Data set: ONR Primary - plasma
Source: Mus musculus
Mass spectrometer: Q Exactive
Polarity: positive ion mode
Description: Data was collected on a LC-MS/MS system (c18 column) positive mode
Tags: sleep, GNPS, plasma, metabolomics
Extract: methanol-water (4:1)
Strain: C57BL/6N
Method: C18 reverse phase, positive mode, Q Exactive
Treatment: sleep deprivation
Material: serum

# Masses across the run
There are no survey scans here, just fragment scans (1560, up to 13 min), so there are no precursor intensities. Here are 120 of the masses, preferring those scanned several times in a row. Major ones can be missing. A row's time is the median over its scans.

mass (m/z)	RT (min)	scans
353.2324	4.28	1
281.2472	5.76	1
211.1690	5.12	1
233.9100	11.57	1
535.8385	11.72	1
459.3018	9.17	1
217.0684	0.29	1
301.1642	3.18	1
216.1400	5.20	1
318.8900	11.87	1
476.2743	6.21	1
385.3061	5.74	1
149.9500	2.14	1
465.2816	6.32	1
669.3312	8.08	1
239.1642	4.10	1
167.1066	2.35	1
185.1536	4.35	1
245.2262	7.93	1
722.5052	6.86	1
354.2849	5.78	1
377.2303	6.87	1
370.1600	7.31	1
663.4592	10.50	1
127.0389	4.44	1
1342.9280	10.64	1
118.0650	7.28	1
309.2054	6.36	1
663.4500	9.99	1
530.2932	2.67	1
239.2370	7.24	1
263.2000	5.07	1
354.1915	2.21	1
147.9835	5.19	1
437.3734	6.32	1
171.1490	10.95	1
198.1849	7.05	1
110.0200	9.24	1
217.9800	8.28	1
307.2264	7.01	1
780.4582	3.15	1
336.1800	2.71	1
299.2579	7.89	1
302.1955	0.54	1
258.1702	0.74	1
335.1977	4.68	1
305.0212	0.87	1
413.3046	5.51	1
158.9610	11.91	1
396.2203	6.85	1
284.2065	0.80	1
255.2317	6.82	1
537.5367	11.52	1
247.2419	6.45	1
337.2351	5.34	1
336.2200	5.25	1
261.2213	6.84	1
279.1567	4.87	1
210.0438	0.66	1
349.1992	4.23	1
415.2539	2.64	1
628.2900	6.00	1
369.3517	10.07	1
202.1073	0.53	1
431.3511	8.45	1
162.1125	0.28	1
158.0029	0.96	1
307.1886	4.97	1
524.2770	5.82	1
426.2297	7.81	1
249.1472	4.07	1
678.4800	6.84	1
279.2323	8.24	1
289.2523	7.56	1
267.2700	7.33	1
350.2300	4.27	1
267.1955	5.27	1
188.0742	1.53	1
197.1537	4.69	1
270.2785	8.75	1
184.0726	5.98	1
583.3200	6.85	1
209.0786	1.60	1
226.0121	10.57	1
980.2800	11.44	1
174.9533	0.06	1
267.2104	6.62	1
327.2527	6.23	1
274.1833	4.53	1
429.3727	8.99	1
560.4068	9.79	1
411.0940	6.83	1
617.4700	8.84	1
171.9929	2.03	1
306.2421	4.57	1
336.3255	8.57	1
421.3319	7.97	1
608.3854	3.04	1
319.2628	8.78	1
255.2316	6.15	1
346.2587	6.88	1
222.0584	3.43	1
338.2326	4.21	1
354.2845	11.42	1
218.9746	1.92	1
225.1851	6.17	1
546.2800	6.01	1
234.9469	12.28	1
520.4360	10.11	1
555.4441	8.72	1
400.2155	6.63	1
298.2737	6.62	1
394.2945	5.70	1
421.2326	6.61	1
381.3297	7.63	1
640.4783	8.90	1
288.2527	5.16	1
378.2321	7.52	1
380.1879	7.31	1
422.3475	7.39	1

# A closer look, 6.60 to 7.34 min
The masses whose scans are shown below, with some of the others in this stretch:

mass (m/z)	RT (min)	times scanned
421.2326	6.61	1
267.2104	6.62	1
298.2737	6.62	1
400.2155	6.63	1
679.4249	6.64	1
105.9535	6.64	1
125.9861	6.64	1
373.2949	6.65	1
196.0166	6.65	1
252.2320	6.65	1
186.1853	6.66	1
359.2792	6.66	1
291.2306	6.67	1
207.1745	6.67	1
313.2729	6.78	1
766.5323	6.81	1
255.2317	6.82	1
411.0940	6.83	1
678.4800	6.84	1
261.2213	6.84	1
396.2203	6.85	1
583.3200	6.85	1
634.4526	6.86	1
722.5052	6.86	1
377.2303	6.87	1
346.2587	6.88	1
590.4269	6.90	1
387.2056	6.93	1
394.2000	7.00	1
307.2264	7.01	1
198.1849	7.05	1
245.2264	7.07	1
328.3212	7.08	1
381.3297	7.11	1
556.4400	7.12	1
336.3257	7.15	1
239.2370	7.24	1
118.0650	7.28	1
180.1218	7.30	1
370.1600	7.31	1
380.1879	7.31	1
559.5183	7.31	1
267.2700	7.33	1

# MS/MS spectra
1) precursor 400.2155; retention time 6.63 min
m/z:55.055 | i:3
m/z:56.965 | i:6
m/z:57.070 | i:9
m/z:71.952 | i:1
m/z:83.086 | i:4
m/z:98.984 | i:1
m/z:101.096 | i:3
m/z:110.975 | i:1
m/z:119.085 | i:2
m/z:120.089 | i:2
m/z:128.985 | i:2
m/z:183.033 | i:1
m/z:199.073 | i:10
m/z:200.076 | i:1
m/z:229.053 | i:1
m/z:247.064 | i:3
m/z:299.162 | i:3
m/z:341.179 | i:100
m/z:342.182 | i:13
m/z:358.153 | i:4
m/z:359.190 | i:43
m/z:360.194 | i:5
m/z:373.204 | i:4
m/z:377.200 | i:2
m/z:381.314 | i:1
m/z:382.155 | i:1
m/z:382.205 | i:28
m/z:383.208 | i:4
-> Precursor loses H2O to 382.205. Candidate ion formulas, none certain: C20H34NO5S+ 0.66. Assuming C20H34NO5S+: peaks explained: 382.205 C20H32NO4S+, 359.190 C18H31O5S+, 341.179 C18H29O4S+, 57.070 C4H9+. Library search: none.

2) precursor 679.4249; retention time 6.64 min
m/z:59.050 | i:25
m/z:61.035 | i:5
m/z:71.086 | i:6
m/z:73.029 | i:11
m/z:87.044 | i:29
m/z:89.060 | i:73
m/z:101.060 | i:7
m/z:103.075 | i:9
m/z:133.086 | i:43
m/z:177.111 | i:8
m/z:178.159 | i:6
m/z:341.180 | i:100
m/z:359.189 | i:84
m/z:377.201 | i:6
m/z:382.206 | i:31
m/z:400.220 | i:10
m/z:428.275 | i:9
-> By mass alone: 133.086 C6H13O3+, 103.075 C5H11O2+, 101.060 C5H9O2+, 89.060 C4H9O2+, 87.044 C4H7O2+, 73.029 C3H5O2+, 71.086 C5H11+, 59.050 C3H7O+. Commonly read as 133.086 (polyethylene glycol unit), 89.060 (polyethylene glycol unit), though other structures fit. No confident formula. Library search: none.

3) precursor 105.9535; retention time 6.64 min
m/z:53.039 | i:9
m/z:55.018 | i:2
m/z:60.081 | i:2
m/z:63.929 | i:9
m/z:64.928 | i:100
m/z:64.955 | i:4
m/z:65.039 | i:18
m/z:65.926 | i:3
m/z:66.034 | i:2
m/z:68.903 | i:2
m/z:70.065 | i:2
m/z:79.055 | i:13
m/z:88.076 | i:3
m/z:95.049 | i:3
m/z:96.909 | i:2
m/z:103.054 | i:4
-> No confident formula. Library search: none.

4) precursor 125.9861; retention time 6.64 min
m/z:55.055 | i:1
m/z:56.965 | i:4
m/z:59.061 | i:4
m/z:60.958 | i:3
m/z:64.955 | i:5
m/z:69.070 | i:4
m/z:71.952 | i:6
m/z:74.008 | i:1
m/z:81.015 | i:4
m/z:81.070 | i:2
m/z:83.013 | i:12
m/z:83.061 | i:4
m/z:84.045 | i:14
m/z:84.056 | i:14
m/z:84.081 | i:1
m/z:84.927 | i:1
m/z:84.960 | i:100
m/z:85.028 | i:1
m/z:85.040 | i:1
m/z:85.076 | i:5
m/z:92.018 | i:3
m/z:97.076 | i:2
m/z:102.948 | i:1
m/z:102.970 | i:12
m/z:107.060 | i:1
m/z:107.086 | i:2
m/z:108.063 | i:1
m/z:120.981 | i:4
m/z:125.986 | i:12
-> Likely inorganic or metal-containing ion. (p = 0.80)

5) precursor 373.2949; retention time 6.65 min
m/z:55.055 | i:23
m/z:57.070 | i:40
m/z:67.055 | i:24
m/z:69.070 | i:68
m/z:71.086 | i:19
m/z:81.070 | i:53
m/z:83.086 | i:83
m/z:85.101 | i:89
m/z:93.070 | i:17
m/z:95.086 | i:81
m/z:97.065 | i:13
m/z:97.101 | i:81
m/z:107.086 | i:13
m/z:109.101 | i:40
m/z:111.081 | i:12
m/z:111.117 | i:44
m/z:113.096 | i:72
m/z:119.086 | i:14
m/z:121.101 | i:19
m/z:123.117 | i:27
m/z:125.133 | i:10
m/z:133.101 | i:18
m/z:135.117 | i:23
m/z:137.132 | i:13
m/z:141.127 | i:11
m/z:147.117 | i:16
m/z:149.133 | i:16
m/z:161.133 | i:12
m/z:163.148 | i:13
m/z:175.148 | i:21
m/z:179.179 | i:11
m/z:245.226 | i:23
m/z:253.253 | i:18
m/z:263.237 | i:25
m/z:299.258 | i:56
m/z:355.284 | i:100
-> A weak lead: MG 18:1;O, C21H40O5, [M+H]+. (p = 0.66).
Annotated peaks: 55.055 C4H7+; 57.070 C4H9+; 67.055 C5H7+; 69.070 C5H9+; 71.086 C5H11+; 81.070 C6H9+; 83.086 C6H11+; 85.101 C6H13+; 93.070 C7H9+; 95.086 C7H11+; 97.065 C6H9O+; 97.101 C7H13+; 107.086 C8H11+; 109.101 C8H13+; 111.081 C7H11O+; 111.117 C8H15+; 113.096 C7H13O+; 119.086 C9H11+; 121.101 C9H13+; 123.117 C9H15+; 125.133 C9H17+; 133.101 C10H13+; 135.117 C10H15+; 137.132 C10H17+; 141.127 C9H17O+; 147.117 C11H15+; 149.133 C11H17+; 161.133 C12H17+; 163.148 C12H19+; 175.148 C13H19+; 179.179 C13H23+; 245.226 C18H29+; 253.253 C17H33O+; 263.237 C18H31O+; 299.258 C18H35O3+ (loss of C3H6O2); 355.284 C21H39O4+ (loss of H2O)

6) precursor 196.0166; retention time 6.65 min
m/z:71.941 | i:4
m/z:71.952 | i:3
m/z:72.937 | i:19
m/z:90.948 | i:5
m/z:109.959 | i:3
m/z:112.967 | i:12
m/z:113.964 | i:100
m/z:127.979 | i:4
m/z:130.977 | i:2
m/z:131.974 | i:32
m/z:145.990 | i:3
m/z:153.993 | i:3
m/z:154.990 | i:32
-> Likely inorganic or metal-containing ion. (p = 0.80)

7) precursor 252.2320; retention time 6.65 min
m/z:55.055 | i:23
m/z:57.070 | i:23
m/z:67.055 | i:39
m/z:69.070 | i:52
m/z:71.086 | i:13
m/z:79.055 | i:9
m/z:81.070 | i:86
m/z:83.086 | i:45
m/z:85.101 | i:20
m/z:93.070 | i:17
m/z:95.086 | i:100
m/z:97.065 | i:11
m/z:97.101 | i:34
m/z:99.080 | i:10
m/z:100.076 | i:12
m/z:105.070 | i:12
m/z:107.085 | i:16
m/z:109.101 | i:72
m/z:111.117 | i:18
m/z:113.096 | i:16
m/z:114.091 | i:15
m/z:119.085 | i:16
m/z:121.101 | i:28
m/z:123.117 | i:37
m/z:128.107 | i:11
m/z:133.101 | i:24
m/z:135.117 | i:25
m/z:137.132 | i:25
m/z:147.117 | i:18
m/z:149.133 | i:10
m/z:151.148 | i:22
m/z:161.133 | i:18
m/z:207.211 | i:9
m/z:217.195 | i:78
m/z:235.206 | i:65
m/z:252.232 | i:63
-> A weak lead: FA 16:2 amide, C16H29NO, [M+H]+. (p = 0.55).
Annotated peaks: 55.055 C4H7+; 57.070 C4H9+; 67.055 C5H7+; 69.070 C5H9+; 71.086 C5H11+; 79.055 C6H7+; 81.070 C6H9+; 83.086 C6H11+; 85.101 C6H13+; 93.070 C7H9+; 95.086 C7H11+; 97.065 C6H9O+; 97.101 C7H13+; 99.080 C6H11O+; 100.076 C5H10NO+; 105.070 C8H9+; 107.085 C8H11+; 109.101 C8H13+; 111.117 C8H15+; 113.096 C7H13O+; 114.091 C6H12NO+; 119.085 C9H11+; 121.101 C9H13+; 123.117 C9H15+; 128.107 C7H14NO+; 133.101 C10H13+; 135.117 C10H15+; 137.132 C10H17+; 149.133 C11H17+; 151.148 C11H19+; 207.211 C15H27+ (loss of CH3NO); 217.195 C16H25+ (loss of H2O + NH3); 235.206 C16H27O+ (loss of NH3); 252.232 precursor

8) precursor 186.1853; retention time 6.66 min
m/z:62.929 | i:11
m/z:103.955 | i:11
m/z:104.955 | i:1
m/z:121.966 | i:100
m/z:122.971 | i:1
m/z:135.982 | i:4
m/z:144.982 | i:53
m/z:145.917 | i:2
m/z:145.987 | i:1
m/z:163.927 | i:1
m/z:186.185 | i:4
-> Tentative composition C11H24NO+. This spectrum alone may not be enough to confirm it. Much of the strong signal is not assigned to this ion.

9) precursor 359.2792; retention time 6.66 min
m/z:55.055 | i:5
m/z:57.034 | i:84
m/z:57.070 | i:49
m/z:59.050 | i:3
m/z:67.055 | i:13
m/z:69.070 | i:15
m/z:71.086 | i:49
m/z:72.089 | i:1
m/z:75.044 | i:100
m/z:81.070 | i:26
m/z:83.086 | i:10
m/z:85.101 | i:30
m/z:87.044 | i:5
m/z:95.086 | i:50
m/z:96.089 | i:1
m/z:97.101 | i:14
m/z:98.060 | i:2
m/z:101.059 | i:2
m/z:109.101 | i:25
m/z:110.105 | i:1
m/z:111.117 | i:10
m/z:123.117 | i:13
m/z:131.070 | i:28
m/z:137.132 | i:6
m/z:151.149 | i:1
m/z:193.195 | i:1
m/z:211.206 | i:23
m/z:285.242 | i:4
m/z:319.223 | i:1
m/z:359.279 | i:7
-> Ion formula C20H39O5+; adduct and structure open. (p = 0.98).
Annotated peaks: 55.055 C4H7+; 57.034 C3H5O+; 57.070 C4H9+; 67.055 C5H7+; 69.070 C5H9+; 71.086 C5H11+; 75.044 C3H7O2+; 81.070 C6H9+; 83.086 C6H11+; 85.101 C6H13+; 87.044 C4H7O2+; 95.086 C7H11+; 97.101 C7H13+; 109.101 C8H13+; 111.117 C8H15+; 123.117 C9H15+; 131.070 C6H11O3+; 137.132 C10H17+; 211.206 C14H27O+; 359.279 precursor
Structure candidates, most likely first: [3-(2,3-dihydroxypropoxy)-2-hydroxypropyl] tetradecanoate, CCCCCCCCCCCCCC(=O)OCC(O)COCC(O)CO as [M+H-H2O]+ (0.27); CCCCCCCCCCCCCC(=O)OC(CO)COCC(O)CO as [M+H-H2O]+ (0.06); 2,3-dihydroxypropyl 2-tetradecyloxirane-2-carboxylate, CCCCCCCCCCCCCCC1(C(=O)OCC(O)CO)CO1 as [M+H]+ (0.04); not listed (0.63)

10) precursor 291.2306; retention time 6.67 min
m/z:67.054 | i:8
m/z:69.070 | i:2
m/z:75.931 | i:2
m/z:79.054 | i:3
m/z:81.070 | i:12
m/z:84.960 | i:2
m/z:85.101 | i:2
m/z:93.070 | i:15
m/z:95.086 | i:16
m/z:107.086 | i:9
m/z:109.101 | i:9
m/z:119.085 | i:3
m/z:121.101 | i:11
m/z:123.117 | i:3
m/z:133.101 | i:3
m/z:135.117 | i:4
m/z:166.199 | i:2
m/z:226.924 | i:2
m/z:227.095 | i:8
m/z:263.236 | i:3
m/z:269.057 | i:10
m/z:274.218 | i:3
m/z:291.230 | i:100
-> Tentative composition C17H32NaO2+. (p = 0.54).
Annotated peaks: 67.054 C5H7+; 69.070 C5H9+; 79.054 C6H7+; 81.070 C6H9+; 85.101 C6H13+; 93.070 C7H9+; 95.086 C7H11+; 107.086 C8H11+; 109.101 C8H13+; 119.085 C9H11+; 121.101 C9H13+; 123.117 C9H15+; 133.101 C10H13+; 135.117 C10H15+; 291.230 precursor

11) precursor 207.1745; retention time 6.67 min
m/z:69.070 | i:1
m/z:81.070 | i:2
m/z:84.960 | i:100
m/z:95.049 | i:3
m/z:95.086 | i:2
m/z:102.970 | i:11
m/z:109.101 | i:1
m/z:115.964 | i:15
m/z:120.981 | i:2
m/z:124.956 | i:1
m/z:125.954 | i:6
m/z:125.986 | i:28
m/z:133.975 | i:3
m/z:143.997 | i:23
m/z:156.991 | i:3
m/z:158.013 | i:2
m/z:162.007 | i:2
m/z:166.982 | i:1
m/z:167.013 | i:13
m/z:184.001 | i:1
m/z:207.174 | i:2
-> Tentative composition C14H23O+. A better scan would help confirm this. Much of the strong signal is not assigned to this ion.

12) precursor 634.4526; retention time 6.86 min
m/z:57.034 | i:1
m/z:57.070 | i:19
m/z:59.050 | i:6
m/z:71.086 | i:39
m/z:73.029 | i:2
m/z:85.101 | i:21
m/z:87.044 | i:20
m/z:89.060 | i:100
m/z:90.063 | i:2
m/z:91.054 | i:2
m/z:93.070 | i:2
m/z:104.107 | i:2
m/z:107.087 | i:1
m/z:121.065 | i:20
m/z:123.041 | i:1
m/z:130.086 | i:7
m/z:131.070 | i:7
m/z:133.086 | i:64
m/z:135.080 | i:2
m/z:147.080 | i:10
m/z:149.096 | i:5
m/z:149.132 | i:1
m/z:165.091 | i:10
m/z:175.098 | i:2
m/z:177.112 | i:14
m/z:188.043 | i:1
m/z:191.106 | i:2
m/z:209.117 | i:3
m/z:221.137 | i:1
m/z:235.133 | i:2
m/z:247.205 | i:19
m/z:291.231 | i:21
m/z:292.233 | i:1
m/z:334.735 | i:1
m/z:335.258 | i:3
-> Ion formula C33H64NO10+; adduct and structure open. (p = 1.00).
Annotated peaks: 57.070 C4H9+; 59.050 C3H7O+; 71.086 C5H11+; 85.101 C6H13+; 87.044 C4H7O2+; 89.060 C4H9O2+; 121.065 C8H9O+; 131.070 C6H11O3+; 133.086 C6H13O3+; 147.080 C10H11O+; 149.096 C10H13O+; 165.091 C10H13O2+; 177.112 C8H17O4+; 247.205 C17H27O+; 291.231 C19H31O2+

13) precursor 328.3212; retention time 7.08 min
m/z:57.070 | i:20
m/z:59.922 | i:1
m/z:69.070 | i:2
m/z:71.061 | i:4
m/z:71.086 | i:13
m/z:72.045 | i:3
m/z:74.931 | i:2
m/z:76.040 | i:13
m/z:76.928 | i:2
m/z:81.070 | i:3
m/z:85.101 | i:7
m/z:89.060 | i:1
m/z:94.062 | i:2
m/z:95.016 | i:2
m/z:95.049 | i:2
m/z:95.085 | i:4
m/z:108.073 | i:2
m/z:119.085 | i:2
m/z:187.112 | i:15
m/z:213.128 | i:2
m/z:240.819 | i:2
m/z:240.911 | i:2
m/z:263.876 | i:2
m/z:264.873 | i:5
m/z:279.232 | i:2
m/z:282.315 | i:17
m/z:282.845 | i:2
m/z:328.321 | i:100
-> Ion C20H42NO2+, likely [M+H]+ of C20H41NO2; structure open. (p = 0.97).
Annotated peaks: 57.070 C4H9+; 69.070 C5H9+; 71.086 C5H11+; 72.045 C3H6NO+; 76.040 C2H6NO2+; 81.070 C6H9+; 85.101 C6H13+; 95.049 C6H7O+; 95.085 C7H11+; 119.085 C9H11+; 282.315 C19H40N+ (loss of CH2O2); 328.321 precursor
Structure candidates for C20H41NO2 [M+H]+, most likely first: 2-(octadecylamino)acetic acid, CCCCCCCCCCCCCCCCCCNCC(=O)O (0.21); not listed (0.79)

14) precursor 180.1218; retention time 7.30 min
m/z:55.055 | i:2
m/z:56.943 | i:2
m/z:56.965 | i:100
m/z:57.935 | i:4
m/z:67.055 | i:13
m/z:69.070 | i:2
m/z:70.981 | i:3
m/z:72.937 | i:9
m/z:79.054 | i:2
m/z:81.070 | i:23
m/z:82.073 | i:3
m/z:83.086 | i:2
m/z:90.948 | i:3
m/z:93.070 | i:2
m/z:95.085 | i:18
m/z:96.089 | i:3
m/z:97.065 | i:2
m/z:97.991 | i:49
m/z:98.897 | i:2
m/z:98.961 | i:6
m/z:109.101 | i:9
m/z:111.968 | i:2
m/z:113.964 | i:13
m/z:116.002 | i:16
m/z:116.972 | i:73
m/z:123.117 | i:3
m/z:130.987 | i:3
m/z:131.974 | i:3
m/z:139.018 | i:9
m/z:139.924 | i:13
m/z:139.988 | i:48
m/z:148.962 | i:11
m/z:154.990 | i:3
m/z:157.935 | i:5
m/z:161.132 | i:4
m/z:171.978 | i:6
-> No confident formula. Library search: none.

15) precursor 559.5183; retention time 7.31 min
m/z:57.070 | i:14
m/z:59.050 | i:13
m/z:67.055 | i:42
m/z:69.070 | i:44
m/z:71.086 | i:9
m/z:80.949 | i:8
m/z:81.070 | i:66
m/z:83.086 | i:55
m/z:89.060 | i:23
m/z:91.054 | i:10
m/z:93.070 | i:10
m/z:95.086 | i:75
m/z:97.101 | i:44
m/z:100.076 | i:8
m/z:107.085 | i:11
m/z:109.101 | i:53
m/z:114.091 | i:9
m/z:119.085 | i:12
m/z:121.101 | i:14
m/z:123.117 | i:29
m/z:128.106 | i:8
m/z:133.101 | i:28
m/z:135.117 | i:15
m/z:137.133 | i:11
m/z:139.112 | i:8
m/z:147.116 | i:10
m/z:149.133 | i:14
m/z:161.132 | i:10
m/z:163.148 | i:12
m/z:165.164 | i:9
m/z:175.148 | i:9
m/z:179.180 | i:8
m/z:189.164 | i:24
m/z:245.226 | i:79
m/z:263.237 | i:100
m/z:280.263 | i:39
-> Ion formula C36H67N2O2+; adduct and structure open. (p = 0.97).
Annotated peaks: 57.070 C4H9+; 59.050 C3H7O+; 67.055 C5H7+; 69.070 C5H9+; 71.086 C5H11+; 81.070 C6H9+; 83.086 C6H11+; 91.054 C7H7+; 93.070 C7H9+; 95.086 C7H11+; 97.101 C7H13+; 100.076 C5H10NO+; 107.085 C8H11+; 109.101 C8H13+; 114.091 C6H12NO+; 119.085 C9H11+; 121.101 C9H13+; 123.117 C9H15+; 128.106 C7H14NO+; 133.101 C10H13+; 135.117 C10H15+; 137.133 C10H17+; 139.112 C9H15O+; 147.116 C11H15+; 149.133 C11H17+; 161.132 C12H17+; 163.148 C12H19+; 165.164 C12H21+; 175.148 C13H19+; 179.180 C13H23+; 189.164 C14H21+; 245.226 C18H29+; 263.237 C18H31O+; 280.263 C18H34NO+

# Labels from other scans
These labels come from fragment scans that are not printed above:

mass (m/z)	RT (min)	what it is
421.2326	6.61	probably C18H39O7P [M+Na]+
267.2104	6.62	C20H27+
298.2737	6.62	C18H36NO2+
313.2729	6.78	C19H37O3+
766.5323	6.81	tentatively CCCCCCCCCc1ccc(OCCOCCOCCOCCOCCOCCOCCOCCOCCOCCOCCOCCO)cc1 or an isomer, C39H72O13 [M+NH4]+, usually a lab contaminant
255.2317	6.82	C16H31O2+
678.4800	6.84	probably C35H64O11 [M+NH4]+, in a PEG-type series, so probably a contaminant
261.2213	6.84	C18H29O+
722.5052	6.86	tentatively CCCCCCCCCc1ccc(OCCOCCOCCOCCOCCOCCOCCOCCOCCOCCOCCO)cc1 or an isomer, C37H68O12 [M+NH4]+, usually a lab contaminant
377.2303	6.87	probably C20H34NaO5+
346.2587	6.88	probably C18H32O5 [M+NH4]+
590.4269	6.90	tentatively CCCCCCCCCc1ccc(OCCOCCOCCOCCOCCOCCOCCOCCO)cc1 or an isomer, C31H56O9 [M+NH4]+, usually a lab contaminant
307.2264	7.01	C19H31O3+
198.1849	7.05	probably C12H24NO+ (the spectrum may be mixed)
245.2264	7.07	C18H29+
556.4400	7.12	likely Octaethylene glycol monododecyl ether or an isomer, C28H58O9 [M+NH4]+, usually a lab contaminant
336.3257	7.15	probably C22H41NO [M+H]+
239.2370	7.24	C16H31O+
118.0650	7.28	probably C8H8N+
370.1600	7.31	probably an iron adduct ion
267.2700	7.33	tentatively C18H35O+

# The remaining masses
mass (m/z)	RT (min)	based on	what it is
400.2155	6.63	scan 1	unknown
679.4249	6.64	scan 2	unknown
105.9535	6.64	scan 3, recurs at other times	unknown (perhaps background, or a peak's tail)
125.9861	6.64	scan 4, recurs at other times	probably an inorganic or metal-containing ion (perhaps background, or a peak's tail)
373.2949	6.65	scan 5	tentatively MG 18:1;O, C21H40O5 [M+H]+
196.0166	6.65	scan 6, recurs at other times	probably an inorganic or metal-containing ion (perhaps background, or a peak's tail)
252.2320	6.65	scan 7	tentatively FA 16:2 amide, C16H29NO [M+H]+
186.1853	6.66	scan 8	tentatively C11H24NO+ (the spectrum may be mixed)
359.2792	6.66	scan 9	C20H39O5+
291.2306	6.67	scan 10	tentatively C17H32NaO2+
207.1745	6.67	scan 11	tentatively C14H23O+ (the spectrum may be mixed)
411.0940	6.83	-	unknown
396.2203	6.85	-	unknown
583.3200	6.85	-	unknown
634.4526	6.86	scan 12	C33H64NO10+, in a PEG-type series, so probably a contaminant
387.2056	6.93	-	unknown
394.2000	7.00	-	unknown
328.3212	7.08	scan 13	probably C20H41NO2 [M+H]+
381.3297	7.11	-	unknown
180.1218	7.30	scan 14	unknown
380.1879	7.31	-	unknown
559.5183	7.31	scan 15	C36H67N2O2+